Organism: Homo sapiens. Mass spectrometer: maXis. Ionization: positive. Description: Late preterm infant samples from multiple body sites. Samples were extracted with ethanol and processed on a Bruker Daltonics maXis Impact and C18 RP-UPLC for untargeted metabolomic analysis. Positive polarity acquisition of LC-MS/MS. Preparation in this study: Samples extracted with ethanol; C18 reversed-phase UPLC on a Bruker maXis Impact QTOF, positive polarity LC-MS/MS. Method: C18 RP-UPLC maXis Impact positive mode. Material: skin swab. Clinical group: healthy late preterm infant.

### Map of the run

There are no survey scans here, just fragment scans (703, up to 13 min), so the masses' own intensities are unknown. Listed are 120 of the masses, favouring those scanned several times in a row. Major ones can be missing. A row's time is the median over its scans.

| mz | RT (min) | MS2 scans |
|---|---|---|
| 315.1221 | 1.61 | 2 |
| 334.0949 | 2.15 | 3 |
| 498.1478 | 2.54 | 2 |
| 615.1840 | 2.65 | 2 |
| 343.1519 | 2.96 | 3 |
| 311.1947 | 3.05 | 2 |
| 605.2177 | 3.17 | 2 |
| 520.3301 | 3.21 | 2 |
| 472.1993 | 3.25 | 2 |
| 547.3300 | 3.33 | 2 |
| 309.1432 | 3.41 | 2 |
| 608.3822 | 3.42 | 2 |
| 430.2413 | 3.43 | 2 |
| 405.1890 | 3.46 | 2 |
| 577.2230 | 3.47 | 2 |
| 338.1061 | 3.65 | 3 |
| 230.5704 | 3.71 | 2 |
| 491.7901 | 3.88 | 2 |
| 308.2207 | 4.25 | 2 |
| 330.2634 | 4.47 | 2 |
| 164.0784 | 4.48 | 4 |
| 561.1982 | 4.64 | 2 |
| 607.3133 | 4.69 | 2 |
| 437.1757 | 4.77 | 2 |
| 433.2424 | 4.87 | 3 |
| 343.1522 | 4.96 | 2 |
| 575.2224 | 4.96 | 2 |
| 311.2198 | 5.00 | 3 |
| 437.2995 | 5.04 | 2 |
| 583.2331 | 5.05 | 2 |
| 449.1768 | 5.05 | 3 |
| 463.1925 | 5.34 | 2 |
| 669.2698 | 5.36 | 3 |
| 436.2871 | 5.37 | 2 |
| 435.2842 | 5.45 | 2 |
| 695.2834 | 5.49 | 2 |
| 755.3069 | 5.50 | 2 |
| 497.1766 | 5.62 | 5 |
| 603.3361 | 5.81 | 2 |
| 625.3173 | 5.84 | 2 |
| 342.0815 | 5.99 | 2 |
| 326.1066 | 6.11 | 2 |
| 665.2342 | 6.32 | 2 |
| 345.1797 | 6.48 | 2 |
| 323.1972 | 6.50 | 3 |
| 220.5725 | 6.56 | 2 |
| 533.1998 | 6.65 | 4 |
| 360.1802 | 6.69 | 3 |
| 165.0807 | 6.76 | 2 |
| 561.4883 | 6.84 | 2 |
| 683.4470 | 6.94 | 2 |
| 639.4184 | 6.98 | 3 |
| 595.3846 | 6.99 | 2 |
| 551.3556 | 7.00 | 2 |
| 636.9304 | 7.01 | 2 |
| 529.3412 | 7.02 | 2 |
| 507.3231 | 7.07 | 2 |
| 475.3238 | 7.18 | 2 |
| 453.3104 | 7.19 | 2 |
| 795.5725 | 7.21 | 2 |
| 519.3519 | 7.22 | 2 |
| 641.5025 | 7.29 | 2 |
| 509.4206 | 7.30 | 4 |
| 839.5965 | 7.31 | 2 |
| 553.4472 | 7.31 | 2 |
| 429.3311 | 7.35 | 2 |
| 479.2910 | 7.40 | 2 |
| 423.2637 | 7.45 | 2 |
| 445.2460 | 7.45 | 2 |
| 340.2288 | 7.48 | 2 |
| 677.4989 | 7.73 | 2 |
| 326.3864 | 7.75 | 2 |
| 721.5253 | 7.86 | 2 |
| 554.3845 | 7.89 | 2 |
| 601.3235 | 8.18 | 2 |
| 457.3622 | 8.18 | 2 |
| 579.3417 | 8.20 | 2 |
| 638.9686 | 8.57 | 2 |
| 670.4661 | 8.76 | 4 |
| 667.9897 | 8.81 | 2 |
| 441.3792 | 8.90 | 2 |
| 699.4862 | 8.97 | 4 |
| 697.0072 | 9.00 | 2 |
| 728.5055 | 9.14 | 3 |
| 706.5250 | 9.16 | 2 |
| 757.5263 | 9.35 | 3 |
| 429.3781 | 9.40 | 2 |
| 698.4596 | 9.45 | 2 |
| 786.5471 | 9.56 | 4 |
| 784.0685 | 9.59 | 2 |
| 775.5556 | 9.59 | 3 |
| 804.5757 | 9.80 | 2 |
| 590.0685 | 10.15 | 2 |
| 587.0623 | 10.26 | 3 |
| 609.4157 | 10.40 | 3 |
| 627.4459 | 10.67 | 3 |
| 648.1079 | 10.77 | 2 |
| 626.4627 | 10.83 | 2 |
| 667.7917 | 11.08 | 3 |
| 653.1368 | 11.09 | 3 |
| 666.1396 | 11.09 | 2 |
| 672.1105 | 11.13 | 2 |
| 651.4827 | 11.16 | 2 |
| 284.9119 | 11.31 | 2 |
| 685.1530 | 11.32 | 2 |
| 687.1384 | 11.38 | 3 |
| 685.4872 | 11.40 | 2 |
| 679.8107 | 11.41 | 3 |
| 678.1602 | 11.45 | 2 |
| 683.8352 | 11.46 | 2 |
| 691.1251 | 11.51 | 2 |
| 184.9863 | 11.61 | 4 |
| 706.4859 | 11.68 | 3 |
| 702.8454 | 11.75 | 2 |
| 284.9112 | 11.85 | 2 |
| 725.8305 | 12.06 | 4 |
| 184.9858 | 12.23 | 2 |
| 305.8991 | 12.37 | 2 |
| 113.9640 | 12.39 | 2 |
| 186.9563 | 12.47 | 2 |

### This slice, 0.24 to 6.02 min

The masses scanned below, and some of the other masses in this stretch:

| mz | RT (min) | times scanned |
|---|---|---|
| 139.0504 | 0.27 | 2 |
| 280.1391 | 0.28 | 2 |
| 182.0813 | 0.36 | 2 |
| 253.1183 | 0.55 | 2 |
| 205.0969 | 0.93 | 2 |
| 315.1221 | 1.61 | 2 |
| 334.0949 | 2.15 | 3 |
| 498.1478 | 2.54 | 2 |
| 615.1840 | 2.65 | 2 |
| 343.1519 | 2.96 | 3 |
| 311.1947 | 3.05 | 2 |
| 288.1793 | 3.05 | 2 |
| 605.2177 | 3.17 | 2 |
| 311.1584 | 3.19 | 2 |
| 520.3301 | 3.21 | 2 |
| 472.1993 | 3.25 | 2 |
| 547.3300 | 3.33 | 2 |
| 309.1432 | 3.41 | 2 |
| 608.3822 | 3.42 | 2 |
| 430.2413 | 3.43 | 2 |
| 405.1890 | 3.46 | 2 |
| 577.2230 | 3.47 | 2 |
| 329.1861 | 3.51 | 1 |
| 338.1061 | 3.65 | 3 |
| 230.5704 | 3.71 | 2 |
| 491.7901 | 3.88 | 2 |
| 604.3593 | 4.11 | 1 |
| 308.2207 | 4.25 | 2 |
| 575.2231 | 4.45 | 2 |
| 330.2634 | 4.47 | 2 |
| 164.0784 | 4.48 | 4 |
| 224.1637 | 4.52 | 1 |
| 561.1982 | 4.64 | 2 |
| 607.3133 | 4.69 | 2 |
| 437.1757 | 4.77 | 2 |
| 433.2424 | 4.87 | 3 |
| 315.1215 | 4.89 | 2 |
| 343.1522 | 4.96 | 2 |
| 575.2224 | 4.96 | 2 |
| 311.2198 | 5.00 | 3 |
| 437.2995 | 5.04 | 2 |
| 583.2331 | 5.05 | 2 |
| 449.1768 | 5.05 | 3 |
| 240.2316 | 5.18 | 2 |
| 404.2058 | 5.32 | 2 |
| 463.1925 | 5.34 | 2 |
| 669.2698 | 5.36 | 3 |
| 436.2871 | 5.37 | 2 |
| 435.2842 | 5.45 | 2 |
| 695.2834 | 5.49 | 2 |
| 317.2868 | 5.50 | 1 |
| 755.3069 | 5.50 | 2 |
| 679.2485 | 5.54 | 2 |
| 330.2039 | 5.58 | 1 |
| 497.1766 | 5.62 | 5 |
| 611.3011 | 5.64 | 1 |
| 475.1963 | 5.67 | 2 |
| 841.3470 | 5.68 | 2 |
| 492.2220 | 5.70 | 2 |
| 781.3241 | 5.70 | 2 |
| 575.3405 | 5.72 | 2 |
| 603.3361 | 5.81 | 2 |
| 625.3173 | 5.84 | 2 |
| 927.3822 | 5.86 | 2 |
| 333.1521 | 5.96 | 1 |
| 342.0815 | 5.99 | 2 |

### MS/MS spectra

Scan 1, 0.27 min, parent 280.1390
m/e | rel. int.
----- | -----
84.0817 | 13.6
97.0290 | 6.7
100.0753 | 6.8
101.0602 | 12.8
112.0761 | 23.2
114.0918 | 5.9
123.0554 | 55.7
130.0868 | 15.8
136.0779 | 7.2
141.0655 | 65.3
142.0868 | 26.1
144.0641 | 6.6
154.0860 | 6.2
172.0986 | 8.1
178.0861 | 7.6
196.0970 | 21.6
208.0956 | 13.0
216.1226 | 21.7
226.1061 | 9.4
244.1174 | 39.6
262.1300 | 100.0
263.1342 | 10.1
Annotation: Ion C11H22NO7+, likely [M+H]+ of C11H21NO7; structure open. Confidence 0.79.
Peak assignments:
- 262.1300 C11H20NO6+
- 244.1174 C11H18NO5+
- 226.1061 C11H16NO4+
- 216.1226 C10H18NO4+
- 208.0956 C11H14NO3+
- 196.0970 C10H14NO3+
- 178.0861 C10H12NO2+
- 172.0986 C8H14NO3+
- 154.0860 C8H12NO2+
- 144.0641 C6H10NO3+
- 142.0868 C7H12NO2+
- 130.0868 C6H12NO2+
- 114.0918 C6H12NO+
- 112.0761 C6H10NO+
- 101.0602 C5H9O2+
- 100.0753 C5H10NO+
- 97.0290 C5H5O2+
- 84.0817 C5H10N+

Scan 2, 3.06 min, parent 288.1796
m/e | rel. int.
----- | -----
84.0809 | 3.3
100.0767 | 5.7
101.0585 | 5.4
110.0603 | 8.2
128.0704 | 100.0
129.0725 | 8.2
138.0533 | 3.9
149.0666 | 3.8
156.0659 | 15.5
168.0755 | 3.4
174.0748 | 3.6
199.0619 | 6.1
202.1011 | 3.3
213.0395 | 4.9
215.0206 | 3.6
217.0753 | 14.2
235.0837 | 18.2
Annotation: Tentative composition C14H26NO5+. This scan alone may not settle the call. Confidence 0.85.
Possible structures for C14H25NO5 [M+H]+ (probability):
- CC(C)(C)OC(=O)N1CCCC(C(=O)OCCCO)C1 (in silico): 6%
- COCCOC(=O)C1CCCN(C(=O)OC(C)(C)C)C1 (in silico): 4%
- not listed: 90%
Peak assignments:
- 156.0659 C7H10NO3+
- 128.0704 C6H10NO2+
- 110.0603 C6H8NO+
- 101.0585 C5H9O2+
- 100.0767 C5H10NO+

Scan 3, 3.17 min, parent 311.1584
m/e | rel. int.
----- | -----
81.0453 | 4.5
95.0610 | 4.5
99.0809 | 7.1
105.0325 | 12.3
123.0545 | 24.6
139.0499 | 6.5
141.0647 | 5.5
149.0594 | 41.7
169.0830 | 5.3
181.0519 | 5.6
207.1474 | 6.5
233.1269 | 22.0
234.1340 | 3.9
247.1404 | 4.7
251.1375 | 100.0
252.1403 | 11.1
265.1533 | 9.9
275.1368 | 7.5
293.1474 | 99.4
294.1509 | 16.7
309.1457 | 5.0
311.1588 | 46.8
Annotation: Ion C15H23N2O5+, likely [M+H]+ of C15H22N2O5; structure open. Confidence 0.71.
Peak assignments:
- 311.1588 C15H23N2O5+ (precursor)
- 293.1474 C15H21N2O4+
- 275.1368 C15H19N2O3+
- 265.1533 C14H21N2O3+
- 251.1375 C13H19N2O3+
- 233.1269 C13H17N2O2+
- 207.1474 C12H19N2O+
- 169.0830 C4H13N2O5+
- 149.0594 C9H9O2+
- 141.0647 C6H9N2O2+
- 139.0499 C6H7N2O2+
- 123.0545 C6H7N2O+
- 105.0325 C7H5O+
- 99.0809 C6H11O+
- 95.0610 C5H7N2+
- 81.0453 C4H5N2+

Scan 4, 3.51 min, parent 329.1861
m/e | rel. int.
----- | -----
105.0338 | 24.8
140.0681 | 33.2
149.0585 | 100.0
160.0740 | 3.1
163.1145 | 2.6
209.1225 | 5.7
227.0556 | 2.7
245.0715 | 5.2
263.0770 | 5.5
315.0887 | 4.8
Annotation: Tentative composition C19H25N2O3+. Confidence 0.70.
Peak assignments:
- 149.0585 C9H9O2+
- 105.0338 C7H5O+

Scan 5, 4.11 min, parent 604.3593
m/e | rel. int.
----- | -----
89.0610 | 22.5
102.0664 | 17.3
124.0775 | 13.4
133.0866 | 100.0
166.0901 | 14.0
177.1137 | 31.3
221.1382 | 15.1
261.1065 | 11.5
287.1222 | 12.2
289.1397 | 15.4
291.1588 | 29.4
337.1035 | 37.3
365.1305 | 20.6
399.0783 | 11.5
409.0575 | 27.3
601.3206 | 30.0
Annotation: Small ions: 124.0775 C7H10NO+, 89.0610 C4H9O2+. Commonly read as 89.0610 (polyethylene glycol unit), though other structures fit.

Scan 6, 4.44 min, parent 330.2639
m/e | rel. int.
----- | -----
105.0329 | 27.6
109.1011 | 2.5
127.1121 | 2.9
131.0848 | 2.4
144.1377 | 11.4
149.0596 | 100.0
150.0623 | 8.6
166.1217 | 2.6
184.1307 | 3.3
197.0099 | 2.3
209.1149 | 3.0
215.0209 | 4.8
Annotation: Tentative composition C18H36NO4+. Confidence 0.50.
Peak assignments:
- 149.0596 C9H9O2+
- 144.1377 C8H18NO+
- 105.0329 C7H5O+

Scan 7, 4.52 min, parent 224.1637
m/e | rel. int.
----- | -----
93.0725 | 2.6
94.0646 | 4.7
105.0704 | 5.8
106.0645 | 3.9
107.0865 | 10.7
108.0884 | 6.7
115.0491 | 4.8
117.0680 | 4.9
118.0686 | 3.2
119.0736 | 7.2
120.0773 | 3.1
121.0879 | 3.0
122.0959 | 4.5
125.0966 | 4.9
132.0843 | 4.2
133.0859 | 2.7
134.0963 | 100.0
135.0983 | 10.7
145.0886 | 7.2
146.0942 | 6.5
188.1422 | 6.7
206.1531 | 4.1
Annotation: Ion C13H22NO2+, likely [M+H]+ of C13H21NO2; structure open. This scan alone may not settle the call. Confidence 0.84.
Peak assignments:
- 206.1531 C13H20NO+
- 188.1422 C13H18N+
- 134.0963 C9H12N+
- 125.0966 C8H13O+
- 122.0959 C8H12N+
- 117.0680 C9H9+
- 107.0865 C8H11+
- 105.0704 C8H9+
- 94.0646 C6H8N+

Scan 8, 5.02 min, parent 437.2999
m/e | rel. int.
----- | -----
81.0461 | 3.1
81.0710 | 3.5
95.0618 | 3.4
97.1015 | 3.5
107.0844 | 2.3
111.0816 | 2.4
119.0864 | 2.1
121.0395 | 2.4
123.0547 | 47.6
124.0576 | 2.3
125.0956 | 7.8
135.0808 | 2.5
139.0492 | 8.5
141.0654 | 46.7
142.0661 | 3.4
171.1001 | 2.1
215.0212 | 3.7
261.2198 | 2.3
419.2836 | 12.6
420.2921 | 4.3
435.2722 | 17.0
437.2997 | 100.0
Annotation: Small ions: 97.1015 C7H13+, 95.0618 C5H7N2+, 81.0710 C6H9+, 81.0461 C4H5N2+.

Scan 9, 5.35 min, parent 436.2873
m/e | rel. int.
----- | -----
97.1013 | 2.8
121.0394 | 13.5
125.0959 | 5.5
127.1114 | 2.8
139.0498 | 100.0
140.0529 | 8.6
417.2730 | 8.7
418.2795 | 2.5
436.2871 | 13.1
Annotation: Tentative composition C26H39NNaO3+. This ion alone may not settle the call. Much of the strong signal is not assigned to this ion.

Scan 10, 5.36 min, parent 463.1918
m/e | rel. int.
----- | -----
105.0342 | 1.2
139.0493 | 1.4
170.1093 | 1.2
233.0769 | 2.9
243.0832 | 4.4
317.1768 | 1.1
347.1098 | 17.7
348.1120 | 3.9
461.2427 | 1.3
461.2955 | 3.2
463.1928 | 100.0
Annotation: Tentative composition C22H32NaO9+. Confidence 0.80.
Peak assignments:
- 463.1928 C22H32NaO9+ (precursor)
- 347.1098 C16H20NaO7+
- 317.1768 C19H25O4+
- 233.0769 C11H14NaO4+
- 105.0342 C7H5O+

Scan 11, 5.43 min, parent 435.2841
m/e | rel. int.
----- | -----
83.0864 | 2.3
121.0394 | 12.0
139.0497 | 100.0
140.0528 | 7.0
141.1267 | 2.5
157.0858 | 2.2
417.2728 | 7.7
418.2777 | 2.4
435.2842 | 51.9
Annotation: Ion C24H39N2O5+, likely [M+H]+ of C24H38N2O5; structure open. Confidence 0.82.
Possible structures for C24H38N2O5 [M+H]+ (probability):
- O=C(O)CCCCCCCCCCCCCCCCC(=O)Nc1ncccc1C(=O)O (in silico): 11%
- not listed: 89%
Peak assignments:
- 435.2842 C24H39N2O5+ (precursor)
- 417.2728 C24H37N2O4+
- 139.0497 C6H7N2O2+
- 121.0394 C6H5N2O+

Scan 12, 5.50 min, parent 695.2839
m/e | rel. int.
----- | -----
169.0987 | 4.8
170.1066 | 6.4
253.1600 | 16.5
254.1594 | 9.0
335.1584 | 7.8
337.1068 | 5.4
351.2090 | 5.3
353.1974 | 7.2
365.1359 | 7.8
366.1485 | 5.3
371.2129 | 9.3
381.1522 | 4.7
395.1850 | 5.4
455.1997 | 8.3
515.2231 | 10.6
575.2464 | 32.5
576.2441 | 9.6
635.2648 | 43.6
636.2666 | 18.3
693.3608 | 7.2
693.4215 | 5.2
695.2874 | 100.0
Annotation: Tentative composition C32H48NaO15+. Confidence 0.58.
Peak assignments:
- 695.2874 C32H48NaO15+ (precursor)
- 635.2648 C30H44NaO13+
- 515.2231 C26H36NaO9+
- 455.1997 C24H32NaO7+
- 335.1584 C20H24NaO3+
- 253.1600 C18H21O+

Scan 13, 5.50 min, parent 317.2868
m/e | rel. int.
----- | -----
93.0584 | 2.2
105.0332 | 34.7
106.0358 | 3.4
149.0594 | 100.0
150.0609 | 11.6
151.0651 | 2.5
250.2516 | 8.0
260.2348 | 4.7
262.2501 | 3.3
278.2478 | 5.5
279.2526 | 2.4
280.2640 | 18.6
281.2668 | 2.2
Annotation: Tentative composition C18H38NO3+. What was isolated is the M+1 isotope of that ion.

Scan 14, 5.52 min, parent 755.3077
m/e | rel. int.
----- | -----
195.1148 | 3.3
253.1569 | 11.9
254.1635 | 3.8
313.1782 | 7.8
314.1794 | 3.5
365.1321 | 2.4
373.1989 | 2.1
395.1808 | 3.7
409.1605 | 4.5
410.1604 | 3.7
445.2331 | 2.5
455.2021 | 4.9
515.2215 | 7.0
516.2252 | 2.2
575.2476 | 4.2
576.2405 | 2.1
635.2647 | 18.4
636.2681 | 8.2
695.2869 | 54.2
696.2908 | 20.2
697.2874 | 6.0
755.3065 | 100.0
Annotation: Tentative composition C34H52NaO17+. Confidence 0.67.
Peak assignments:
- 755.3065 C34H52NaO17+ (precursor)
- 695.2869 C32H48NaO15+
- 575.2476 C28H40NaO11+
- 515.2215 C26H36NaO9+
- 455.2021 C24H32NaO7+
- 445.2331 C18H37O12+

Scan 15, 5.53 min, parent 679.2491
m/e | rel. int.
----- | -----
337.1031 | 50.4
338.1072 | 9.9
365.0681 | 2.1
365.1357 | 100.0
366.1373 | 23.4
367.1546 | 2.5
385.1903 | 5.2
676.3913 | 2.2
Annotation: Tentative formulas, best first: C29H43O18+, score 0.12.

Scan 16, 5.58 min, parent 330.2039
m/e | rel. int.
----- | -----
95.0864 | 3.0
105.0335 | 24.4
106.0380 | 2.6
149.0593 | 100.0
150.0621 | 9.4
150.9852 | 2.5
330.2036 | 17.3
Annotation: Ion C18H29NNaO3+, likely [M+Na]+ of C18H29NO3; structure open. This ion alone may not settle the call. Confidence 0.73.
Peak assignments:
- 330.2036 C18H29NNaO3+ (precursor)
- 149.0593 C9H9O2+
- 105.0335 C7H5O+

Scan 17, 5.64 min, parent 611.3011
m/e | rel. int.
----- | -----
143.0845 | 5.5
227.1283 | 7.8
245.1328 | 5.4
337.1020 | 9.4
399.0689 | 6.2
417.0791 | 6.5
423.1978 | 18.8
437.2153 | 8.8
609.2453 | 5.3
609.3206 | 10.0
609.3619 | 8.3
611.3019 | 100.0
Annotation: Tentative composition C29H48NaO12+.
Peak assignments:
- 611.3019 C29H48NaO12+ (precursor)
- 227.1283 C12H19O4+

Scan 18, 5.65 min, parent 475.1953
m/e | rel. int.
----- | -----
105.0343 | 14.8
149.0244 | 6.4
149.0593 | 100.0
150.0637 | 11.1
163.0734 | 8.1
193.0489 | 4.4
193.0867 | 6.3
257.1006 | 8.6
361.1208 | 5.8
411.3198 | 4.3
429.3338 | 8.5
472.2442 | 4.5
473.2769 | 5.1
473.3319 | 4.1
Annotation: Ion C25H31O9+, likely [M+H]+ of C25H30O9; structure open. This ion alone may not settle the call. Confidence 0.86.
Peak assignments:
- 257.1006 C12H17O6+
- 193.0867 C11H13O3+
- 193.0489 C10H9O4+
- 149.0593 C9H9O2+
- 149.0244 C8H5O3+
- 105.0343 C7H5O+

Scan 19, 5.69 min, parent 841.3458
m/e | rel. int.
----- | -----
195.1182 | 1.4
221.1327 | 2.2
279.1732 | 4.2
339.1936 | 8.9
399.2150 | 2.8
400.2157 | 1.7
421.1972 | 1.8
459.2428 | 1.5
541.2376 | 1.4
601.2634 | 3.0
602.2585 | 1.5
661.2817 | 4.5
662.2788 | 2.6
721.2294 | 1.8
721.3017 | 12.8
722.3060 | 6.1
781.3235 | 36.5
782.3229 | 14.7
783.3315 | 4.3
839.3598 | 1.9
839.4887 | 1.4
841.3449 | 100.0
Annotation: Neutral losses: C2H4O2 to 781.3235, C6H12O6 to 661.2817.

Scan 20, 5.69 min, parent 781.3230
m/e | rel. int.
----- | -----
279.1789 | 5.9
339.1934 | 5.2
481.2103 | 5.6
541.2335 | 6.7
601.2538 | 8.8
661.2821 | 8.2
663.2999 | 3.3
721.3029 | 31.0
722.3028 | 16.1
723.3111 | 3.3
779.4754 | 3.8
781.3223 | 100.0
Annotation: Ion C36H54NaO17+, likely [M+Na]+ of C36H54O17; structure open. Confidence 0.84.
Peak assignments:
- 781.3223 C36H54NaO17+ (precursor)
- 721.3029 C34H50NaO15+
- 279.1789 C13H27O6+

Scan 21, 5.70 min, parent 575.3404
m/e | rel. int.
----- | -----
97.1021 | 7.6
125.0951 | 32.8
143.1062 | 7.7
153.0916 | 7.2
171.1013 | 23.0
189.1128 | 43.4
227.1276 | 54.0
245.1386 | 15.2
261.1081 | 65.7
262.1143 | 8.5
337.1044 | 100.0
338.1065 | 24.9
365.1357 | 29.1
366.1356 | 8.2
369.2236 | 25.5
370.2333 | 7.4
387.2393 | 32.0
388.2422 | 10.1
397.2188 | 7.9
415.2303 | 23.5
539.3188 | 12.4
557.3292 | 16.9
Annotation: Tentative composition C29H51O11+. Confidence 0.72.
Peak assignments:
- 557.3292 C29H49O10+
- 539.3188 C29H47O9+
- 415.2303 C21H35O8+
- 397.2188 C21H33O7+
- 387.2393 C20H35O7+
- 369.2236 C20H33O6+
- 245.1386 C12H21O5+
- 227.1276 C12H19O4+
- 189.1128 C9H17O4+
- 171.1013 C9H15O3+
- 153.0916 C9H13O2+
- 143.1062 C8H15O2+
- 125.0951 C8H13O+
- 97.1021 C7H13+

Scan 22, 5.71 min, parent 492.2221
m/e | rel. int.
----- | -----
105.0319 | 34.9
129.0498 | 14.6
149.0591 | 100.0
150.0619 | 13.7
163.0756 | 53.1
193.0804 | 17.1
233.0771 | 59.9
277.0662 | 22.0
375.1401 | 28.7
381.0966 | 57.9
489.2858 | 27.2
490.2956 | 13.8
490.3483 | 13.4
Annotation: Appears at about the same time as scan 18, and the two masses fit one molecule, C25H30O9, as [M+H]+ there and [M+NH4]+ here. So this ion is probably C25H34NO9+.

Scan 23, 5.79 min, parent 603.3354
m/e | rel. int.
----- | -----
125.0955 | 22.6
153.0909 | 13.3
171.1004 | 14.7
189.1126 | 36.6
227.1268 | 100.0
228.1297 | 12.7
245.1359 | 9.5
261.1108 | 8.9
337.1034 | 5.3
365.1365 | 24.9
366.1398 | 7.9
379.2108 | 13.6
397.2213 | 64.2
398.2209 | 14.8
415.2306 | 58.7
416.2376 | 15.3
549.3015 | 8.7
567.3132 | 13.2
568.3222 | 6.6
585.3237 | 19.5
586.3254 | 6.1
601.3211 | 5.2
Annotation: Tentative composition C30H51O12+. This ion alone may not settle the call. Confidence 0.85.
Peak assignments:
- 585.3237 C30H49O11+
- 567.3132 C30H47O10+
- 549.3015 C30H45O9+
- 415.2306 C21H35O8+
- 397.2213 C21H33O7+
- 379.2108 C21H31O6+
- 261.1108 C15H17O4+
- 245.1359 C12H21O5+
- 227.1268 C12H19O4+
- 189.1126 C9H17O4+
- 171.1004 C9H15O3+
- 153.0909 C9H13O2+
- 125.0955 C8H13O+

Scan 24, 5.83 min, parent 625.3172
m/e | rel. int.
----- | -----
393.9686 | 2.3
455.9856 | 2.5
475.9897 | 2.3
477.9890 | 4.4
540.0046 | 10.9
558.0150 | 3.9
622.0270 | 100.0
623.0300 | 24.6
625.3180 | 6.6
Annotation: Tentative composition C30H50NaO12+. This scan alone may not settle the call. Much of the strong signal is not assigned to this ion.

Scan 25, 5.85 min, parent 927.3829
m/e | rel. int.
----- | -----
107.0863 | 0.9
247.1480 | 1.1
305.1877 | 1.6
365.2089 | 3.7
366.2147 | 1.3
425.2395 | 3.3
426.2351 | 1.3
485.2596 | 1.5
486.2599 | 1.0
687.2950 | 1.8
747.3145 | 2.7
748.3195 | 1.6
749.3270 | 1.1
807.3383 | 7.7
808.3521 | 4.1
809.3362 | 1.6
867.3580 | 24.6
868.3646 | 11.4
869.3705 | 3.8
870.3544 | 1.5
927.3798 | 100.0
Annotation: Neutral losses: C2H4O2 to 867.3580, C6H12O6 to 747.3145.

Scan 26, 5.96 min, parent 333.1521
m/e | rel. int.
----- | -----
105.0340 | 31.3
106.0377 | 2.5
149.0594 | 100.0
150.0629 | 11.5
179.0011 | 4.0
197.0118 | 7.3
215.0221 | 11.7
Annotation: [M+NH4]+ of C18H18O5, probably Diethylene glycol dibenzoate, O=C(OCCOCCOC(=O)c1ccccc1)c1ccccc1. What was isolated is the M+1 isotope of that ion. Confidence 0.71.

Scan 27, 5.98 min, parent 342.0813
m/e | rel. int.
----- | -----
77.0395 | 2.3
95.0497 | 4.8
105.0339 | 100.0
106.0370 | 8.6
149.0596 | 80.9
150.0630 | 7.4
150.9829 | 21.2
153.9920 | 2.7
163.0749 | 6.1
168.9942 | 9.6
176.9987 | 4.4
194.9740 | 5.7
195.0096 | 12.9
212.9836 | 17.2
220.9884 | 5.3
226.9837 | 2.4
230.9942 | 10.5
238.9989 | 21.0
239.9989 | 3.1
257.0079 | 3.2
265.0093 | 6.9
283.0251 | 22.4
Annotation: Likely calcium adduct ion: CaC17H19N2OCl+. Confidence 0.55.

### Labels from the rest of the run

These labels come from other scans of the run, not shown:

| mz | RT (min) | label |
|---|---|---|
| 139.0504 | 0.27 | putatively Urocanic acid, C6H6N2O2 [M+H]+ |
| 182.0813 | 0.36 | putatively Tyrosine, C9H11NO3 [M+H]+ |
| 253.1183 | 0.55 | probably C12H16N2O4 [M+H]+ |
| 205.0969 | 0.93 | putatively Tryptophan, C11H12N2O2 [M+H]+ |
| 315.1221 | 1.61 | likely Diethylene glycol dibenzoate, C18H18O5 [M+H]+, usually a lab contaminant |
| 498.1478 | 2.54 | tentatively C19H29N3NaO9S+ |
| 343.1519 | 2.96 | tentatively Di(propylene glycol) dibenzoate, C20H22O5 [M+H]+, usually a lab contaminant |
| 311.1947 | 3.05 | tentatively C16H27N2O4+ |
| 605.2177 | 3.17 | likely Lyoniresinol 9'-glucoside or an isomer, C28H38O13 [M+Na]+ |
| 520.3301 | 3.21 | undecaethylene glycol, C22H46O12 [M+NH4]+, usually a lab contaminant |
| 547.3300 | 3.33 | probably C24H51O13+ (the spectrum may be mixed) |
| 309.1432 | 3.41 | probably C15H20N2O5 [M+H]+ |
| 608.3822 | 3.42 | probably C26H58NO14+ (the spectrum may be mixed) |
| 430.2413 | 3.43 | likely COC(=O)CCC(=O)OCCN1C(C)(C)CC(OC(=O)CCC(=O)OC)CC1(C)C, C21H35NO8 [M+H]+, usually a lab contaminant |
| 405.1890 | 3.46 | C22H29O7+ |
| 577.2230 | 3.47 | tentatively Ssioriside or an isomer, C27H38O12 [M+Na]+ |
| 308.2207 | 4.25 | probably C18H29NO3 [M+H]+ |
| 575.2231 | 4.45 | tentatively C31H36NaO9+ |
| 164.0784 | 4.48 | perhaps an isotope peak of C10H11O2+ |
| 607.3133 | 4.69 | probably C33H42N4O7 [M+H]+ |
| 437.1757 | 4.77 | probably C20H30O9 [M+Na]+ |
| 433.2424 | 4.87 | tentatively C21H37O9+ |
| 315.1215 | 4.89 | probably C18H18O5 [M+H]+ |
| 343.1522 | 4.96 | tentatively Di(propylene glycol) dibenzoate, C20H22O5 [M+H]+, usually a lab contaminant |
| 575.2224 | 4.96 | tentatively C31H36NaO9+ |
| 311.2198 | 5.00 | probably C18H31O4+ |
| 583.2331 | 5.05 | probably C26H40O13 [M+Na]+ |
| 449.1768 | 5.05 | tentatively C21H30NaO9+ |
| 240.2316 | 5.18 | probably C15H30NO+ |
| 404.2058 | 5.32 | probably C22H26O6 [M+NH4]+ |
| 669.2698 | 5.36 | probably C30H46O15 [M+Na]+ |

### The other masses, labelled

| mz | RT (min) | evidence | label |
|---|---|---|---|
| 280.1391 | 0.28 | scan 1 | probably C11H21NO7 [M+H]+ |
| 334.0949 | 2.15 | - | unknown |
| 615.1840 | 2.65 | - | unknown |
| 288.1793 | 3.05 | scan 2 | tentatively C14H26NO5+ |
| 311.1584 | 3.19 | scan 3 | probably C15H22N2O5 [M+H]+ |
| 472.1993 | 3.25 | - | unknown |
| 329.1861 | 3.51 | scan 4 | tentatively C19H25N2O3+ |
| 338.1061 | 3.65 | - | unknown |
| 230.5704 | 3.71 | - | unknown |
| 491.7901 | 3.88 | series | likely a PEG-type polymer or detergent, in a series 44.026 Da apart in neutral mass |
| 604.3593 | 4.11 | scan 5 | unknown |
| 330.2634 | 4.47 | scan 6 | tentatively C18H36NO4+ |
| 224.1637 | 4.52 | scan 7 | probably C13H21NO2 [M+H]+ |
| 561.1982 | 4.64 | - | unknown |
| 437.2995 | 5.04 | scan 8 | unknown |
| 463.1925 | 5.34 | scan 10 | tentatively C22H32NaO9+ |
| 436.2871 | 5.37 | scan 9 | tentatively C26H39NNaO3+ (the spectrum may be mixed) |
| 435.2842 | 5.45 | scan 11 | probably C24H38N2O5 [M+H]+ |
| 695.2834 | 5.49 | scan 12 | tentatively C32H48NaO15+ |
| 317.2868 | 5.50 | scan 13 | perhaps an isotope peak of C18H38NO3+ |
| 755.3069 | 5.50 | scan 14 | tentatively C34H52NaO17+ |
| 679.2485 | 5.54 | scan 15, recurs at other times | unknown (perhaps background, or a peak's tail) |
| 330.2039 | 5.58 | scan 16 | probably C18H29NO3 [M+Na]+ |
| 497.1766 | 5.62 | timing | probably [M+Na]+ of the molecule that gives 475.1963 (C25H30O9) |
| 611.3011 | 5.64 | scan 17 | tentatively C29H48NaO12+ |
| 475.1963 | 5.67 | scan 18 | probably C25H30O9 [M+H]+ |
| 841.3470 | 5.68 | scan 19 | unknown |
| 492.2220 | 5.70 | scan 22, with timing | probably [M+NH4]+ of the molecule that gives 475.1963 (C25H30O9) |
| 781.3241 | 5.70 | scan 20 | probably C36H54O17 [M+Na]+ |
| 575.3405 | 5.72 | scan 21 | tentatively C29H51O11+ |
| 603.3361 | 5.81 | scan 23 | tentatively C30H51O12+ |
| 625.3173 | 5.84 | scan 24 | tentatively C30H50NaO12+ (the spectrum may be mixed) |
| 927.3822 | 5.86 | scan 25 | unknown |
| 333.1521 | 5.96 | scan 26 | perhaps an isotope peak of C18H22NO5+ |
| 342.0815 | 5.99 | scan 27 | probably a calcium adduct ion |

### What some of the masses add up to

- At 5.67 min, 3 masses probably come from one molecule, C25H30O9: 475.1963 [M+H]+, 497.1766 [M+Na]+ and 492.2220 [M+NH4]+.